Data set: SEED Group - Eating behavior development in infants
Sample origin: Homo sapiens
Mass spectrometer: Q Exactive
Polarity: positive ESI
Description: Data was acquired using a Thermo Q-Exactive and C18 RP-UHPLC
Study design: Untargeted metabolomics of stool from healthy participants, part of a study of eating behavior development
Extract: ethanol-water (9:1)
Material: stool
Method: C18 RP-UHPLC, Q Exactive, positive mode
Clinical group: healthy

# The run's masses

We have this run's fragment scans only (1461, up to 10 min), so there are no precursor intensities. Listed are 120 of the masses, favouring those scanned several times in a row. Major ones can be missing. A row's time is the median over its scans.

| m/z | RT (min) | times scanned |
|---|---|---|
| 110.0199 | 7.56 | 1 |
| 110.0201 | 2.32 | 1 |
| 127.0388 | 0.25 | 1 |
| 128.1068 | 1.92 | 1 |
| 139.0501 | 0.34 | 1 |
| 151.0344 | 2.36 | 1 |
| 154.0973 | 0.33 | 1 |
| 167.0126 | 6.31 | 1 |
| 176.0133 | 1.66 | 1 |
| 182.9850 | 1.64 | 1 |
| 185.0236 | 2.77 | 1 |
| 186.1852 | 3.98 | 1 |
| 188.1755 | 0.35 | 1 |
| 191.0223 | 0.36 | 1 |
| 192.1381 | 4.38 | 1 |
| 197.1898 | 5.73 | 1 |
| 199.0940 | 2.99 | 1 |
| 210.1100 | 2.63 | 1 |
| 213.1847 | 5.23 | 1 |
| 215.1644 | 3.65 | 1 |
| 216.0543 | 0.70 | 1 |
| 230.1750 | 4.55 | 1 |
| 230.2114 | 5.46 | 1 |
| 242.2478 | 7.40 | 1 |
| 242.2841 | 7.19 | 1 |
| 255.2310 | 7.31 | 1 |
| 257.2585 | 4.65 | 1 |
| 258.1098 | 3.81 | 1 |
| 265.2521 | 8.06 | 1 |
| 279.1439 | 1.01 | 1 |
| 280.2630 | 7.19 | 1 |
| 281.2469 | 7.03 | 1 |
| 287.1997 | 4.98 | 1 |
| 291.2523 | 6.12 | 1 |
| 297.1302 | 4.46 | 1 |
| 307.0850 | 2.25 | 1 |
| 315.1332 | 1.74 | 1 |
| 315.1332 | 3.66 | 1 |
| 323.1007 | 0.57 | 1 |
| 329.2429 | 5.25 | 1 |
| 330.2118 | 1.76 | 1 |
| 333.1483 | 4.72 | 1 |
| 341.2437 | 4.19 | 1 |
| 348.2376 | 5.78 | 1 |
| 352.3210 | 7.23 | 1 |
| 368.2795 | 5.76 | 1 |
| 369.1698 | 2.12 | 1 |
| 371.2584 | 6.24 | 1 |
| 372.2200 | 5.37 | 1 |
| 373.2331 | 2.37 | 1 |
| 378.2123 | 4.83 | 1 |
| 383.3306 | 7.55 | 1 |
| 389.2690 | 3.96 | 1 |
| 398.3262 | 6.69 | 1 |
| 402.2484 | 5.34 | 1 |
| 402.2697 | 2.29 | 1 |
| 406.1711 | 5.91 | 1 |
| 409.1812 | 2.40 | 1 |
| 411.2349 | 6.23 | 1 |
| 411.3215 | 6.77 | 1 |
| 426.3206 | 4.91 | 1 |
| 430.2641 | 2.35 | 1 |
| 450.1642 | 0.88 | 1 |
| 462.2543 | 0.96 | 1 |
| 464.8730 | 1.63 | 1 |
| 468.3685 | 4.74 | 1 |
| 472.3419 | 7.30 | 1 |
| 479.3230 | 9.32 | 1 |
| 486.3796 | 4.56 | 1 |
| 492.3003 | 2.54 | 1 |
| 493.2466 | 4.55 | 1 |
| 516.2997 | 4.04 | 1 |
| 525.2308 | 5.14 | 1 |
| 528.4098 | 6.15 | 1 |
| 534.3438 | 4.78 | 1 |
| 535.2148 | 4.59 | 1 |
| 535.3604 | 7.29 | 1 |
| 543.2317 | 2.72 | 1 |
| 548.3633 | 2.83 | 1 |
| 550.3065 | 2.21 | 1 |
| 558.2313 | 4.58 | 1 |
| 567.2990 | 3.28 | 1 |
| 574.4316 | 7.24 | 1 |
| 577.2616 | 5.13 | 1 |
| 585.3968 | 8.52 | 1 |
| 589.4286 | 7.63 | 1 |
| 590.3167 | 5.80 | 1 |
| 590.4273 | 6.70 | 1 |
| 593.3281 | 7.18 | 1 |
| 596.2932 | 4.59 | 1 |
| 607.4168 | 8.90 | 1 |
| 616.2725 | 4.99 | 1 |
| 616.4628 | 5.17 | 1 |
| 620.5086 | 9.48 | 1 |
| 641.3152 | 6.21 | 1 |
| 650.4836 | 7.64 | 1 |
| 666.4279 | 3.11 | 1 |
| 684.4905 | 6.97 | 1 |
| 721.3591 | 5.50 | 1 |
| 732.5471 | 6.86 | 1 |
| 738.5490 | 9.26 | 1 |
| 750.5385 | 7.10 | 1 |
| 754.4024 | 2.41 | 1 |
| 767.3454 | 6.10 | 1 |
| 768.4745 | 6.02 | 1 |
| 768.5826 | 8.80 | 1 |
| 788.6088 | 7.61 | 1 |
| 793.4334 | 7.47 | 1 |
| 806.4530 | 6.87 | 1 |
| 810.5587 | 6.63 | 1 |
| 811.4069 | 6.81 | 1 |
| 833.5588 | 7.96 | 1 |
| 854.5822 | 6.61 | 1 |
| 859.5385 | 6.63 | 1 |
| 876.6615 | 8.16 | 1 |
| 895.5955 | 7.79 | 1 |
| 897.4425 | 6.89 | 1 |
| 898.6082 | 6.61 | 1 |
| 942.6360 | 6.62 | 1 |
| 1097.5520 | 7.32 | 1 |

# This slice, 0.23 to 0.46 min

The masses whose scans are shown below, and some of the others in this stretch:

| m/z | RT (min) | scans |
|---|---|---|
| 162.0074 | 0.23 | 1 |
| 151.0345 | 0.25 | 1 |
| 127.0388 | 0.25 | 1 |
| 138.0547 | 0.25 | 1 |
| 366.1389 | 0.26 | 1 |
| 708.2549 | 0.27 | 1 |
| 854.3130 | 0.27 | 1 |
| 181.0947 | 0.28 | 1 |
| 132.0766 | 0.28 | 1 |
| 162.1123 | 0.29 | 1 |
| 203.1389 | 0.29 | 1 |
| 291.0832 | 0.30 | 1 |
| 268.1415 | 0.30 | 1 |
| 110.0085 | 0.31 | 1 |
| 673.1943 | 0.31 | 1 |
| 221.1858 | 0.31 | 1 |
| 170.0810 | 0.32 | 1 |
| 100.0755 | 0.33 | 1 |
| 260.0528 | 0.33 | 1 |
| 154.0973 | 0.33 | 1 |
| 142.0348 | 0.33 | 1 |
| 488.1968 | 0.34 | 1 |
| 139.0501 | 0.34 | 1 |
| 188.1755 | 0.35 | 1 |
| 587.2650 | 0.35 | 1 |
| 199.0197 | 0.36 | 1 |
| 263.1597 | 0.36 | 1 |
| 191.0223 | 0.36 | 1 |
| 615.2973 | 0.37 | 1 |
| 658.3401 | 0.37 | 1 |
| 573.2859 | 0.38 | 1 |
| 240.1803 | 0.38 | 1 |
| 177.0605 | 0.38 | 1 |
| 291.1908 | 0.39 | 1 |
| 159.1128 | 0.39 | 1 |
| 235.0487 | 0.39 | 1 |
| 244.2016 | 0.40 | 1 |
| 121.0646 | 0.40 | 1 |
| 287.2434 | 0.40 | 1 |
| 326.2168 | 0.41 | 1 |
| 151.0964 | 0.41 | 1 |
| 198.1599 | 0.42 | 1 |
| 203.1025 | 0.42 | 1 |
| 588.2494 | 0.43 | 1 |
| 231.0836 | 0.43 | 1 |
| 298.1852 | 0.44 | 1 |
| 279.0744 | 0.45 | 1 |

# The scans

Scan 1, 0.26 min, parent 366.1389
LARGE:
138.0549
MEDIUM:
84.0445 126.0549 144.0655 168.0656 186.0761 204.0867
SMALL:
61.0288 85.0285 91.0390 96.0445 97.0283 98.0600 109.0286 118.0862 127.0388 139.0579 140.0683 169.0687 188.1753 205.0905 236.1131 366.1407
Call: Composition C14H24NO10+; not identified further. (p = 1.00). Class: Organooxygen compounds.
Annotated peaks:
- 61.0288 C2H5O2+
- 84.0445 C4H6NO+
- 91.0390 C3H7O3+
- 98.0600 C5H8NO+
- 126.0549 C6H8NO2+
- 138.0549 C7H8NO2+
- 144.0655 C6H10NO3+
- 168.0656 C8H10NO3+
- 186.0761 C8H12NO4+
- 204.0867 C8H14NO5+
- 366.1407 precursor

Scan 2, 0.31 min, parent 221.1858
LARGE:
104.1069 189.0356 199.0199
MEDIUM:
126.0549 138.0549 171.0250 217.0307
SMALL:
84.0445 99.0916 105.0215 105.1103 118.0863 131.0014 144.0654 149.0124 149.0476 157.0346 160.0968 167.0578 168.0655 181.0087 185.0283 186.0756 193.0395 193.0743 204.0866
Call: Best ion formula, uncertain: C10H25N2O3+. Another ion of the same compound would help confirm this. Some main peaks are unassigned, so the spectrum may be mixed.

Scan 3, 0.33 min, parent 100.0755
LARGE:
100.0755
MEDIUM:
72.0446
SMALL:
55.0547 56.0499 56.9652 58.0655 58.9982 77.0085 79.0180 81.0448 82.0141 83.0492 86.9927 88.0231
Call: Composition C5H10NO+; not identified further. May be an in-source fragment. (p = 1.00).
Annotated peaks:
- 55.0547 C4H7+ (loss of CH3NO)
- 56.0499 C3H6N+ (loss of C2H4O)
- 58.0655 C3H8N+ (loss of C2H2O)
- 72.0446 C3H6NO+ (loss of C2H4)
- 83.0492 C5H7O+ (loss of NH3)
- 100.0755 precursor

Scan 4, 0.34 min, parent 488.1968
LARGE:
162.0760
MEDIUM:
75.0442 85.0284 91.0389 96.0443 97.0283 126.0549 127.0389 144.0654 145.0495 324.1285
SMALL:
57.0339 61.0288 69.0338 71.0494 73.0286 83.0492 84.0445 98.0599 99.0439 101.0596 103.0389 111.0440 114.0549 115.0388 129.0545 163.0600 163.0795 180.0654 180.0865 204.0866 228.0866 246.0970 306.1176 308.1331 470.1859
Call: Ion C18H34NO14+, likely [M+H]+ of C18H33NO14; structure open. (p = 0.99). Class: Organooxygen compounds.
Chance of each structure for C18H33NO14 [M+H]+:
- CC1OC(OC2C(N)C(O)OC(CO)C2OC2OC(CO)C(O)C(O)C2O)C(O)C(O)C1O, p=0.24
- alpha-Fucp-(1->2)-Galp-(1->3)-GlcpN, CC1OC(OC2C(OC3C(N)C(O)OC(CO)C3O)OC(CO)C(O)C2O)C(O)C(O)C1O, p=0.14
- alpha-GalpN-(1->3)-[alpha-Fucp-(1->2)]-Galp, CC1OC(OC2C(O)OC(CO)C(O)C2OC2OC(CO)C(O)C(O)C2N)C(O)C(O)C1O, p=0.07
- CC1OC(C2(O)OC(CO)C(OC3OC(CO)C(O)C(O)C3O)C(O)C2N)C(O)C(O)C1O, p=0.07
- CC1OC(OC2C(CO)OC(O)C(N)C2OC2OC(CO)C(O)C(O)C2O)C(O)C(O)C1O, p=0.07
- other, p=0.41
Annotated peaks:
- 57.0339 C3H5O+
- 61.0288 C2H5O2+
- 73.0286 C3H5O2+
- 75.0442 C3H7O2+
- 83.0492 C5H7O+
- 85.0284 C4H5O2+
- 91.0389 C3H7O3+
- 96.0443 C5H6NO+
- 97.0283 C5H5O2+
- 111.0440 C6H7O2+
- 115.0388 C5H7O3+
- 126.0549 C6H8NO2+
- 127.0389 C6H7O3+
- 129.0545 C6H9O3+
- 144.0654 C6H10NO3+
- 145.0495 C6H9O4+
- 162.0760 C6H12NO4+
- 163.0600 C6H11O5+
- 180.0654 C9H10NO3+
- 204.0866 C8H14NO5+
- 306.1176 C12H20NO8+
- 324.1285 C12H22NO9+

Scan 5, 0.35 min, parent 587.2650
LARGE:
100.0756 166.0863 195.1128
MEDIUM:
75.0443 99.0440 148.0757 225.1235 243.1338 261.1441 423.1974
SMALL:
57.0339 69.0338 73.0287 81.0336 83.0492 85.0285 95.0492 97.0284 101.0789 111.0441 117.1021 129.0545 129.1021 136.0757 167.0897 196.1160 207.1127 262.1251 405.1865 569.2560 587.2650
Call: Tentative formulas, best first: C23H43N2O15+, score 0.69. If right, neutral C23H42N2O15, [M+H]+. Assuming C23H43N2O15+: assigned ions: 569.2560 C23H41N2O14+, 423.1974 C17H31N2O10+, 405.1865 C17H29N2O9+, 261.1441 C11H21N2O5+, 243.1338 C11H19N2O4+, 225.1235 C11H17N2O3+, 207.1127 C11H15N2O2+, 195.1128 C10H15N2O2+, 166.0863 C9H12NO2+, 148.0757 C9H10NO+, 117.1021 C5H13N2O+, 100.0756 C5H10NO+, 99.0440 C5H7O2+, 85.0285 C4H5O2+, 75.0443 C3H7O2+, 69.0338 C4H5O+.

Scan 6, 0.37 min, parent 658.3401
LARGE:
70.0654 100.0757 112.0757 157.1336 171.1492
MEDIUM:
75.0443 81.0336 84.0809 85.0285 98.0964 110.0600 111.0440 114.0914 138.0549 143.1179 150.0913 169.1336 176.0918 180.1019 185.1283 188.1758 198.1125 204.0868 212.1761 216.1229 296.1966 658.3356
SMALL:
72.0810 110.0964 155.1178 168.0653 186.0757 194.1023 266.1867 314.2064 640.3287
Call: Fragments with one fitting formula: 171.1492 C9H19N2O+, 169.1336 C9H17N2O+, 157.1336 C8H17N2O+, 155.1178 C8H15N2O+, 150.0913 C9H12NO+, 143.1179 C7H15N2O+, 138.0549 C7H8NO2+, 114.0914 C6H12NO+, 112.0757 C6H10NO+, 111.0440 C6H7O2+, 110.0964 C7H12N+, 110.0600 C6H8NO+, 100.0757 C5H10NO+, 98.0964 C6H12N+, 85.0285 C4H5O2+, 84.0809 C5H10N+, 81.0336 C5H5O+, 75.0443 C3H7O2+, 72.0810 C4H10N+, 70.0654 C4H8N+.

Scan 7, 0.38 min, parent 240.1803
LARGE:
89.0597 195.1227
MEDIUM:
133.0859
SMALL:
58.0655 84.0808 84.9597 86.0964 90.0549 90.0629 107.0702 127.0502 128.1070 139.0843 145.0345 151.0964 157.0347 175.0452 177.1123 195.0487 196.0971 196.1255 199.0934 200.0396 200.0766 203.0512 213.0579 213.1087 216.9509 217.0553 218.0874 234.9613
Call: Likely 3,6,9,12-Tetraoxatetradecan-1-ol, CCOCCOCCOCCOCCO (C10H22O5, [M+NH4]+). (p = 0.70). Class: Organooxygen compounds.
Chance of each structure for C10H22O5 [M+NH4]+:
- 3,6,9,12-Tetraoxatetradecan-1-ol, CCOCCOCCOCCOCCO, p=0.70
- other, p=0.30
Annotated peaks:
- 89.0597 C4H9O2+
- 107.0702 C4H11O3+ (*OCCOCCO)
- 151.0964 C6H15O4+ (*OCCOCCOCCO)
- 177.1123 C8H17O4+
- 195.1227 C8H19O5+ (loss of C2H7N)

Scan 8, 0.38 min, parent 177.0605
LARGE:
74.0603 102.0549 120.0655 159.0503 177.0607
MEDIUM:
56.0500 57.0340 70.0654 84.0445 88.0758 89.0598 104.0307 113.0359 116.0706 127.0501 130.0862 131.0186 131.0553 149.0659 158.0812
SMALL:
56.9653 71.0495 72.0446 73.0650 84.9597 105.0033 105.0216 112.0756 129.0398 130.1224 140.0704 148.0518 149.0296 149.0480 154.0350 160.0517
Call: Precursor loses H2O to 159.0503, CO to 149.0659, CH2O2 to 131.0553, C2H6O to 131.0186.

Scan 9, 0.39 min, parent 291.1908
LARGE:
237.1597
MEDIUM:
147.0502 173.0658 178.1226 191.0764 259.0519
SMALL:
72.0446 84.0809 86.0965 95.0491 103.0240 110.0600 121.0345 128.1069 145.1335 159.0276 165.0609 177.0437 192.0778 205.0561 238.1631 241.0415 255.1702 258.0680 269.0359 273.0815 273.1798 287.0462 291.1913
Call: Precursor loses 3 H2O to 237.1597. Fragments with one fitting formula: 145.1335 C7H17N2O+, 128.1069 C7H14NO+, 86.0965 C5H12N+.

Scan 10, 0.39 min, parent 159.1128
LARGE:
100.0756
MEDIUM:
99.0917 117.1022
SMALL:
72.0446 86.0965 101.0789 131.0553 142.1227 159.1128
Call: Likely N-(3-acetamidopropyl)acetamide, CC(=O)NCCCNC(C)=O (C7H14N2O2, [M+H]+). (p = 0.71). Class: Carboxylic acids and derivatives.
Chance of each structure for C7H14N2O2 [M+H]+:
- N-(3-acetamidopropyl)acetamide, CC(=O)NCCCNC(C)=O, p=0.71
- other, p=0.29
Annotated peaks:
- 86.0965 C5H12N+ (loss of C2H3NO2)
- 99.0917 C5H11N2+ (loss of C2H4O2)
- 100.0756 C5H10NO+ (*CCCNC(C)=O)
- 117.1022 C5H13N2O+ (loss of C2H2O)
- 159.1128 precursor

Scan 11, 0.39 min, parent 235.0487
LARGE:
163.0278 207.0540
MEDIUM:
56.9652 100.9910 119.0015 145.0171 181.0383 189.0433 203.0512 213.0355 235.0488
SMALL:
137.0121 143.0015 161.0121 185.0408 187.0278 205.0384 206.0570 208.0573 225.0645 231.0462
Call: Likely metal adduct ion. (p = 0.90)

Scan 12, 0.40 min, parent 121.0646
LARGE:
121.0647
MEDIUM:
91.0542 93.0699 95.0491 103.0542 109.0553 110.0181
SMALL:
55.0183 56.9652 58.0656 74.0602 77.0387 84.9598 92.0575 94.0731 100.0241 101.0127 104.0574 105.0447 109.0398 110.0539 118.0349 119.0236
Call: Composition C8H9O+; not identified further. This scan alone may not settle the call. (p = 0.98).
Annotated peaks:
- 91.0542 C7H7+ (loss of CH2O)
- 93.0699 C7H9+ (loss of CO)
- 95.0491 C6H7O+ (loss of C2H2)
- 103.0542 C8H7+ (loss of H2O)
- 121.0647 precursor

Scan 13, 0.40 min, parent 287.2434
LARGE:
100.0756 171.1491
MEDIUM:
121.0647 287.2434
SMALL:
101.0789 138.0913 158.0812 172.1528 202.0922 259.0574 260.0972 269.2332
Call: [M+H]+ of C14H30N4O2; best candidate, uncertain: N1,N12-Diacetylspermine, CC(=O)NCCCNCCCCNCCCNC(C)=O. (p = 0.64).
Chance of each structure for C14H30N4O2 [M+H]+:
- N1,N12-Diacetylspermine, CC(=O)NCCCNCCCCNCCCNC(C)=O, p=0.64
- other, p=0.36
Annotated peaks:
- 100.0756 C5H10NO+
- 121.0647 C8H9O+
- 138.0913 C8H12NO+
- 171.1491 C9H19N2O+
- 287.2434 precursor

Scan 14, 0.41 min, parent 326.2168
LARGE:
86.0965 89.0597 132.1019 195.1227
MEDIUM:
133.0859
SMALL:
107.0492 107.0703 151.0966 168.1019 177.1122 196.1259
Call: Best ion formula, uncertain: C14H32NO7+. Another ion of the same compound would help confirm this. (p = 0.87).
Annotated peaks:
- 86.0965 C5H12N+
- 89.0597 C4H9O2+
- 107.0492 C7H7O+
- 107.0703 C4H11O3+
- 132.1019 C6H14NO2+
- 151.0966 C6H15O4+
- 177.1122 C8H17O4+
- 195.1227 C8H19O5+

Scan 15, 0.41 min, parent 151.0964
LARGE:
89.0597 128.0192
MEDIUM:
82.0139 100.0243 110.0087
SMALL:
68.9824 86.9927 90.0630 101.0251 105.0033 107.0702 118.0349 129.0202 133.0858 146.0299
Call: Likely Triethylene glycol, OCCOCCOCCO (C6H14O4, [M+H]+). Some main peaks are unassigned, so the spectrum may be mixed.

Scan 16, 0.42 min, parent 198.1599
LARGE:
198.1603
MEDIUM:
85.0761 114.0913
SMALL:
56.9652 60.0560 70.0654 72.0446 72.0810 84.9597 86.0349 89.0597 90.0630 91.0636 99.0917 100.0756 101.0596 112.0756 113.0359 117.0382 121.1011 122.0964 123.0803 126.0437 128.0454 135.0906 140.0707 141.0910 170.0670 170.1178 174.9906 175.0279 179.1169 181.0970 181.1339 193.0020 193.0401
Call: Ion C10H20N3O+, likely [M+H]+ of C10H19N3O; structure open. (p = 0.78).
Chance of each structure for C10H19N3O [M+H]+:
- 1-piperazin-1-ylpiperidine-2-carbaldehyde, O=CC1CCCCN1N1CCNCC1, p=0.14
- other, p=0.86
Annotated peaks:
- 70.0654 C4H8N+
- 72.0446 C3H6NO+
- 72.0810 C4H10N+
- 85.0761 C4H9N2+
- 99.0917 C5H11N2+ (loss of C5H9NO)
- 100.0756 C5H10NO+ (loss of C5H10N2)
- 112.0756 C6H10NO+ (loss of C4H10N2)
- 114.0913 C6H12NO+ (loss of C4H8N2)
- 121.1011 C9H13+ (loss of CH7N3O)
- 122.0964 C8H12N+ (loss of C2H8N2O)
- 123.0803 C8H11O+ (loss of C2H9N3)
- 181.1339 C10H17N2O+ (loss of NH3)
- 198.1603 precursor

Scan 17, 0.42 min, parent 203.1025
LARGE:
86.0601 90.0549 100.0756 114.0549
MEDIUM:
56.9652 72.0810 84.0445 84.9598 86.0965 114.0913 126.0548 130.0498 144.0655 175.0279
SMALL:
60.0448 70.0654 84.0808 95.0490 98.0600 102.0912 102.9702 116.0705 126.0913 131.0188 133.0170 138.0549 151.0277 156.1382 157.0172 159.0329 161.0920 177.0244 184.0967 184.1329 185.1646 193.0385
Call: [M+H]+ of C8H14N2O4; probably 2-[[(2S)-2-acetamidopropanoyl]amino]propanoic acid, CC(=O)NC(C)C(=O)NC(C)C(=O)O or a near isomer. (p = 0.79). Class: Carboxylic acids and derivatives.
Annotated peaks:
- 60.0448 C2H6NO+
- 70.0654 C4H8N+
- 72.0810 C4H10N+
- 84.0445 C4H6NO+
- 84.0808 C5H10N+
- 86.0601 C4H8NO+
- 86.0965 C5H12N+
- 90.0549 C3H8NO2+
- 98.0600 C5H8NO+
- 100.0756 C5H10NO+
- 102.0912 C5H12NO+
- 114.0549 C5H8NO2+ (loss of C3H7NO2)
- 114.0913 C6H12NO+ (loss of C2H3NO3)
- 116.0705 C5H10NO2+ (loss of C3H5NO2)
- 126.0548 C6H8NO2+ (loss of C2H7NO2)
- 126.0913 C7H12NO+ (loss of CH3NO3)
- 130.0498 C5H8NO3+ (loss of C3H7NO)
- 138.0549 C7H8NO2+
- 144.0655 C6H10NO3+ (loss of C2H5NO)
- 161.0920 C6H13N2O3+ (loss of C2H2O)

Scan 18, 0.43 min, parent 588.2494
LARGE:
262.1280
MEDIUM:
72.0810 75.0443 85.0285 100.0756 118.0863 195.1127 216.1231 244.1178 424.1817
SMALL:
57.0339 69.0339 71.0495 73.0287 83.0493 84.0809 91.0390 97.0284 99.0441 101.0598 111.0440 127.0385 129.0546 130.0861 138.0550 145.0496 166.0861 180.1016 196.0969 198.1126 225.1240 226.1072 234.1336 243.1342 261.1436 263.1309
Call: Ion C23H42NO16+, likely [M+H]+ of C23H41NO16; structure open. (p = 0.94).
Annotated peaks:
- 57.0339 C3H5O+
- 72.0810 C4H10N+
- 75.0443 C3H7O2+
- 85.0285 C4H5O2+
- 91.0390 C3H7O3+
- 100.0756 C5H10NO+
- 118.0863 C5H12NO2+
- 127.0385 C6H7O3+
- 129.0546 C6H9O3+
- 130.0861 C6H12NO2+
- 145.0496 C6H9O4+
- 166.0861 C9H12NO2+
- 196.0969 C10H14NO3+
- 216.1231 C10H18NO4+
- 234.1336 C10H20NO5+
- 244.1178 C11H18NO5+
- 262.1280 C11H20NO6+
- 424.1817 C17H30NO11+

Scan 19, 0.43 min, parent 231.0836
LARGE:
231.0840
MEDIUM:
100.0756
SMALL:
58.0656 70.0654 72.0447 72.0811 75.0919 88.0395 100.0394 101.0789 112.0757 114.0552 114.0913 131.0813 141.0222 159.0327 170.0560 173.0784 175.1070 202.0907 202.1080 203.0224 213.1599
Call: Best ion formula, uncertain: C8H16NaO6+. Another ion of the same compound would help confirm this.

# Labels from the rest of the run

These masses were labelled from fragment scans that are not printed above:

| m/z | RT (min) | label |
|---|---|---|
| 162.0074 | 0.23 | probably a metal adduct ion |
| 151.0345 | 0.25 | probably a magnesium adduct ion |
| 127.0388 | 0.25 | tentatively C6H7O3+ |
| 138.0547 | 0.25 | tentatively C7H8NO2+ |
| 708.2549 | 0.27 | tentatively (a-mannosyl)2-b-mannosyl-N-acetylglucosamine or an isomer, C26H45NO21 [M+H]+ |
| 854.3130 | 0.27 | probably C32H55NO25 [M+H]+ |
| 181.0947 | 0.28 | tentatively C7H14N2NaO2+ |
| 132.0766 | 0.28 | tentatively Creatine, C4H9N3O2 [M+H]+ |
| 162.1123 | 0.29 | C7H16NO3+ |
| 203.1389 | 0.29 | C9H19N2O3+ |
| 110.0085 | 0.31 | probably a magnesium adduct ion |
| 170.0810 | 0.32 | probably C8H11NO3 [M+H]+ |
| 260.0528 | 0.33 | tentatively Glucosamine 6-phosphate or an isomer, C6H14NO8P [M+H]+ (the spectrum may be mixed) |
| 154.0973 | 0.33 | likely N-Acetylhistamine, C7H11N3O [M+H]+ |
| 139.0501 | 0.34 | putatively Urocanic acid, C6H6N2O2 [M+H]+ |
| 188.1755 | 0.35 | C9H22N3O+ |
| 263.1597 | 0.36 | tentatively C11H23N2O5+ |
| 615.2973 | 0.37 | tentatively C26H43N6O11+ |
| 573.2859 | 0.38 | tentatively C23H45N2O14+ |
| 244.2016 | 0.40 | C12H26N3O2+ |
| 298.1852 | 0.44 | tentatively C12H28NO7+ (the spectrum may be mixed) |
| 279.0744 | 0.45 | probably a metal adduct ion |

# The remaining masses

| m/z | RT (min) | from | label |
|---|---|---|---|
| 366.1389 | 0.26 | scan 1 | C14H24NO10+ |
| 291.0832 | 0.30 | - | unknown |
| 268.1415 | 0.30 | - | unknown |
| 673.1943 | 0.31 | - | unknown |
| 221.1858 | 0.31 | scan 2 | tentatively C10H25N2O3+ (the spectrum may be mixed) |
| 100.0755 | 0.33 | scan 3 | C5H10NO+ |
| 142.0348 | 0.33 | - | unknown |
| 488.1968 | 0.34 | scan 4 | probably C18H33NO14 [M+H]+ |
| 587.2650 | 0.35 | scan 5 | unknown |
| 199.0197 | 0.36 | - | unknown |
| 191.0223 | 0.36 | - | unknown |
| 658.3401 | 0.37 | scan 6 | unknown |
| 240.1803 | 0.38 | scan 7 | likely 3,6,9,12-Tetraoxatetradecan-1-ol, C10H22O5 [M+NH4]+, usually a lab contaminant |
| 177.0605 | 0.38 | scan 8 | unknown |
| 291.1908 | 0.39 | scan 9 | unknown |
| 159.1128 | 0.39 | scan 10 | likely N-(3-acetamidopropyl)acetamide, C7H14N2O2 [M+H]+ |
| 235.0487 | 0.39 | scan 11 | probably a metal adduct ion |
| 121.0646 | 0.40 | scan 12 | probably C8H9O+ |
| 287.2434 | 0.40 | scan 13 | tentatively N1,N12-Diacetylspermine, C14H30N4O2 [M+H]+ |
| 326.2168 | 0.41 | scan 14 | tentatively C14H32NO7+ |
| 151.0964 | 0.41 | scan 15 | likely Triethylene glycol, C6H14O4 [M+H]+ (the spectrum may be mixed), usually a lab contaminant |
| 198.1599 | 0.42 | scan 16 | probably C10H19N3O [M+H]+ |
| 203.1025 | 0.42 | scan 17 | likely 2-[[(2S)-2-acetamidopropanoyl]amino]propanoic acid or an isomer, C8H14N2O4 [M+H]+ |
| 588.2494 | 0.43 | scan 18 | probably C23H41NO16 [M+H]+ |
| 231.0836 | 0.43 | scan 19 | tentatively C8H16NaO6+ |